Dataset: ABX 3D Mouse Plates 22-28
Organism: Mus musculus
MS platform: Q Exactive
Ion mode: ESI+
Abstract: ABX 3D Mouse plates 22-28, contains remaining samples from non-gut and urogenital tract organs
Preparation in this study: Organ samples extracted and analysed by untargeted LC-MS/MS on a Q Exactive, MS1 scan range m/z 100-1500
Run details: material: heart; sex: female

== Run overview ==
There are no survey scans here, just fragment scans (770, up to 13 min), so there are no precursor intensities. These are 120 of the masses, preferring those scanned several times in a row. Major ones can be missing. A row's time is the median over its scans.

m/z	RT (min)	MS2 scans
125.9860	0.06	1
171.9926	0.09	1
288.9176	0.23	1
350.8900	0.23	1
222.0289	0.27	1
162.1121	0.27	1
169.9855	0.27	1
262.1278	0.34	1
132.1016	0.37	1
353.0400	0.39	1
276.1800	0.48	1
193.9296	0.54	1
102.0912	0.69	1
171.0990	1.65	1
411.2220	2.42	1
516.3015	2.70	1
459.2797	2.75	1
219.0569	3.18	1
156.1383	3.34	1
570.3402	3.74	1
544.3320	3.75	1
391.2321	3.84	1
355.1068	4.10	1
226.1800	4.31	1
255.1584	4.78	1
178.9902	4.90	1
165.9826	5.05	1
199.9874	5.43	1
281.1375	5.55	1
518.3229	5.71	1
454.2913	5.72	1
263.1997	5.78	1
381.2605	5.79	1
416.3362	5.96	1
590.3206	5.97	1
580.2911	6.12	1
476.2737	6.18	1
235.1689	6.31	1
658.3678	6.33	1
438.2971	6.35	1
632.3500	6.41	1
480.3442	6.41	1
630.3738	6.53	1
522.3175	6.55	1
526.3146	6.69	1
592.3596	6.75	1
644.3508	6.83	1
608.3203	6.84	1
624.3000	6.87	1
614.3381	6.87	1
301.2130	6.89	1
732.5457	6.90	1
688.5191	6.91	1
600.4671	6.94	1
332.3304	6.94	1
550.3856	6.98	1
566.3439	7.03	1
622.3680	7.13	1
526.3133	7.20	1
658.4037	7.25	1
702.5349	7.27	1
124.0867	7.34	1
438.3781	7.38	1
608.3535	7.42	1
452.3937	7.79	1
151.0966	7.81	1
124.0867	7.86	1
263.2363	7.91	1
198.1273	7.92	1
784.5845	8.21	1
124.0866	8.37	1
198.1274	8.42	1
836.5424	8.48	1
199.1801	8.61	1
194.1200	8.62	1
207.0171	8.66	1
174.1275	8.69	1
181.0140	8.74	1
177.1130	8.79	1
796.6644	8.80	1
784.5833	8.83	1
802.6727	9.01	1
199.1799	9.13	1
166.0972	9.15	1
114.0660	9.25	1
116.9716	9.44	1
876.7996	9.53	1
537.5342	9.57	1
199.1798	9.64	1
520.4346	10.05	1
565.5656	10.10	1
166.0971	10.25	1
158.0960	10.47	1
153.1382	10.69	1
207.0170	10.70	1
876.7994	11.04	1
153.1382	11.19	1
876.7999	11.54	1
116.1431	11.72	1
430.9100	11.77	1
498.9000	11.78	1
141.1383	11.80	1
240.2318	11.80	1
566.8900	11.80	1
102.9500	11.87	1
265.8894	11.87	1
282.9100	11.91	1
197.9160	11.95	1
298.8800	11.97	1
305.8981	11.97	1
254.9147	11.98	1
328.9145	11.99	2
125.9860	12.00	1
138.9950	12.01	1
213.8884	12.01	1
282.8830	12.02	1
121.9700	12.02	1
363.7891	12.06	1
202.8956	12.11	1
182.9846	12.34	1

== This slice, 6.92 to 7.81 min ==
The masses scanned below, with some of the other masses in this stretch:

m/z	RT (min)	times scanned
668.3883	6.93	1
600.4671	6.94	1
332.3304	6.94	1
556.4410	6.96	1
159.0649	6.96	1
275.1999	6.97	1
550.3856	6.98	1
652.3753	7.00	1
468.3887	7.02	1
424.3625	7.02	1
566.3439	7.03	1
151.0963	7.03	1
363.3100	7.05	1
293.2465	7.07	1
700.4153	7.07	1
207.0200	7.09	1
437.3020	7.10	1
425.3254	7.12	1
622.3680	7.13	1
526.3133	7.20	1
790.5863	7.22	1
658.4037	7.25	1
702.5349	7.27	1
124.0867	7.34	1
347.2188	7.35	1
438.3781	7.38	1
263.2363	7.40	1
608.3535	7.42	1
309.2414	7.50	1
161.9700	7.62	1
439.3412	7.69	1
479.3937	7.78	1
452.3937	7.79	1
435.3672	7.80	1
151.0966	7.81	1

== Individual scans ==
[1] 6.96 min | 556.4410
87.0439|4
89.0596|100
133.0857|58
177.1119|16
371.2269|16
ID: Likely Octaethylene glycol monododecyl ether, CCCCCCCCCCCCOCCOCCOCCOCCOCCOCCOCCOCCO or a close isomer (C28H58O9, [M+NH4]+). (p = 0.74). Likely class: Organooxygen compounds.
Fragment ions:
- 87.0439 C4H7O2+
- 89.0596 C4H9O2+
- 133.0857 C6H13O3+
- 177.1119 C8H17O4+
- 371.2269 C16H35O9+ loss of C12H27N

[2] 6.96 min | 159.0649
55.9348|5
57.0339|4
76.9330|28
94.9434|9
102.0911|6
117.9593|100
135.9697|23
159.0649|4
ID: Reads as inorganic or metal-containing ion. (p = 0.80)

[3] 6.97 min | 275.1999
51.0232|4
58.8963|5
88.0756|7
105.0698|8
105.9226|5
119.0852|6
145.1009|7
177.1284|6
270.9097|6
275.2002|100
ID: Ion C18H27O2+, likely [M+H]+ of C18H26O2; structure open.

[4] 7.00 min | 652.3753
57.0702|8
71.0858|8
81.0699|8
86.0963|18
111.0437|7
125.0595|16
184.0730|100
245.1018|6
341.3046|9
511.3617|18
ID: Low-mass fragments fit 125.0595 C7H9O2+, 111.0437 C6H7O2+, 86.0963 C5H12N+, 81.0699 C6H9+, 71.0858 C5H11+, 57.0702 C4H9+.

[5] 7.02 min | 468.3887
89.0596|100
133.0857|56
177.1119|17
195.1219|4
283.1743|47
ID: Ion C24H54NO7+, likely [M+NH4]+ of C24H50O7; structure open. (p = 0.84). Likely class: Organooxygen compounds.
Fragment ions:
- 195.1219 C8H19O5+
- 283.1743 C12H27O7+ loss of C12H27N
Chance of each structure for C24H50O7 [M+NH4]+:
- Hexaethylene glycol monododecyl ether, CCCCCCCCCCCCOCCOCCOCCOCCOCCOCCO, p=38%
- CCCCCCCCCCC(C)OCCOCCOCCOCCOCCOCCO (in silico), p=5%
- something else, p=57%

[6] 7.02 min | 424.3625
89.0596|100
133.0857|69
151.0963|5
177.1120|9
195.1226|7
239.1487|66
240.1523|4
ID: Likely Laureth-5, CCCCCCCCCCCCOCCOCCOCCOCCOCCO or a close isomer (C22H46O6, [M+NH4]+). (p = 0.78). Likely class: Organooxygen compounds.
Fragment ions:
- 151.0963 C6H15O4+
- 195.1226 C8H19O5+
- 239.1487 C10H23O6+ loss of C12H27N
Chance of each structure for C22H46O6 [M+NH4]+:
- Laureth-5, CCCCCCCCCCCCOCCOCCOCCOCCOCCO, p=49%
- CCCCCCCCCCC(C)OCCOCCOCCOCCOCCO, p=17%
- CCCCCCCCCC(CC)OCCOCCOCCOCCOCCO, p=9%
- CCCCCCCC(CCCC)OCCOCCOCCOCCOCCO, p=4%
- something else, p=21%

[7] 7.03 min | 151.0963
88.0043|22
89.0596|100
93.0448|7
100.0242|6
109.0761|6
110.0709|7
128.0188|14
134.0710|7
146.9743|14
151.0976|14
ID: Likely Triethylene glycol, OCCOCCOCCO (C6H14O4, [M+H]+). (p = 0.81). Likely class: Organooxygen compounds.
Fragment ions:
- 89.0596 C4H9O2+ (piece *CCOCCO)
- 151.0976 C6H15O4+ (precursor)
Chance of each structure for C6H14O4 [M+H]+:
- Triethylene glycol, OCCOCCOCCO, p=81%
- something else, p=19%

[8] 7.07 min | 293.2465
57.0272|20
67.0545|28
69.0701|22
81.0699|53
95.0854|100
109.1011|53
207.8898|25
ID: Probably FA 18:3 methyl ester, C19H32O2, as [M+H]+. (p = 0.71).
Fragment ions:
- 67.0545 C5H7+
- 69.0701 C5H9+
- 81.0699 C6H9+
- 95.0854 C7H11+ loss of C12H22O2
- 109.1011 C8H13+ loss of C11H20O2

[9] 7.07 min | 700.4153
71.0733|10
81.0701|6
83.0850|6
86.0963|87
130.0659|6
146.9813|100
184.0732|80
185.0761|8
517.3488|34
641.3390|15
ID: Tentatively the lipid PC 26:2;O2 (C34H64NO10P, [M+Na]+). (p = 0.82).
Fragment ions:
- 81.0701 C6H9+
- 83.0850 C6H11+
- 86.0963 C5H12N+
- 130.0659 C9H8N+
- 146.9813 C2H5NaO4P+

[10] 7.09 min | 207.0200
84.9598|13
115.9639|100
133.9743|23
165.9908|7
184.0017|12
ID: Reads as inorganic or metal-containing ion. (p = 0.80)

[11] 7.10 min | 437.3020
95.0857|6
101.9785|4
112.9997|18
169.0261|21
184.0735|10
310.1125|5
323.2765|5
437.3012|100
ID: Low-mass fragments fit 95.0857 C7H11+. Ranked ion formulas (unconfirmed): C22H46O6P+ 0.41.

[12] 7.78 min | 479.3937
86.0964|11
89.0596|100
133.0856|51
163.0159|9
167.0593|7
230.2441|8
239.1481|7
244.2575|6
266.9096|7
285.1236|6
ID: Low-mass fragments fit 133.0856 C6H13O3+, 89.0596 C4H9O2+, 86.0964 C5H12N+. Often a marker: 133.0856 (polyethylene glycol unit), 89.0596 (polyethylene glycol unit); isomers are possible.

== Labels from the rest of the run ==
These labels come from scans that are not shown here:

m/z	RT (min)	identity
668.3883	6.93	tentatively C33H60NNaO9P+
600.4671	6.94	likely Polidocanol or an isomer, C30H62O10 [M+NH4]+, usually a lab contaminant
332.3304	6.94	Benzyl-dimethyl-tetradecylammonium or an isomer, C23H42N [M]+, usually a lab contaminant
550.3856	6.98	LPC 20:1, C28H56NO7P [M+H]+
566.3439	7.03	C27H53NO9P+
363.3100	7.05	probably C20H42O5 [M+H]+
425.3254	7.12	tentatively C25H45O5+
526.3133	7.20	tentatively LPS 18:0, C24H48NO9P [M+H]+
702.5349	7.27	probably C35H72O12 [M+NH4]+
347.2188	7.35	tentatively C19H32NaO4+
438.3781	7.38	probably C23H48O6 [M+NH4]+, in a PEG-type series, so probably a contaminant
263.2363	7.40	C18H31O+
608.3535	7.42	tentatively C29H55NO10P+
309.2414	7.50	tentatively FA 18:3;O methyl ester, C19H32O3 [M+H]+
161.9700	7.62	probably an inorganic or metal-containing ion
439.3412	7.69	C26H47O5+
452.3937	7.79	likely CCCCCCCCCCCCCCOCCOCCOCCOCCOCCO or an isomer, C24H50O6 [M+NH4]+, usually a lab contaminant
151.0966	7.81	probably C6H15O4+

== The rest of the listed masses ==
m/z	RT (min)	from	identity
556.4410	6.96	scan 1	likely Octaethylene glycol monododecyl ether or an isomer, C28H58O9 [M+NH4]+, usually a lab contaminant
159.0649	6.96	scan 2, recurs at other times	probably an inorganic or metal-containing ion (perhaps background, or a peak's tail)
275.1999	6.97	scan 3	probably C18H26O2 [M+H]+
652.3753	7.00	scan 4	no label
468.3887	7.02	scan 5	probably C24H50O7 [M+NH4]+, in a PEG-type series, so probably a contaminant
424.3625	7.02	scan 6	likely Laureth-5 or an isomer, C22H46O6 [M+NH4]+, usually a lab contaminant
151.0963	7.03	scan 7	likely Triethylene glycol, C6H14O4 [M+H]+, usually a lab contaminant
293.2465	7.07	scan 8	likely FA 18:3 methyl ester, C19H32O2 [M+H]+
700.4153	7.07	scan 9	tentatively PC 26:2;O2, C34H64NO10P [M+Na]+
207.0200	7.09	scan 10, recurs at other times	probably an inorganic or metal-containing ion (perhaps background, or a peak's tail)
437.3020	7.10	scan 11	no label
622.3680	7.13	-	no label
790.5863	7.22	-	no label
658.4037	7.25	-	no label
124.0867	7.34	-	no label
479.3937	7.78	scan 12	no label
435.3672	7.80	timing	probably [M+H]+ of the molecule that gives 452.3937 (likely CCCCCCCCCCCCCCOCCOCCOCCOCCOCCO or an isomer), usually a lab contaminant

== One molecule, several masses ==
- At 7.79 min, 2 masses probably come from one molecule, likely CCCCCCCCCCCCCCOCCOCCOCCOCCOCCO or an isomer (C24H50O6), usually a lab contaminant: 452.3937 [M+NH4]+ and 435.3672 [M+H]+.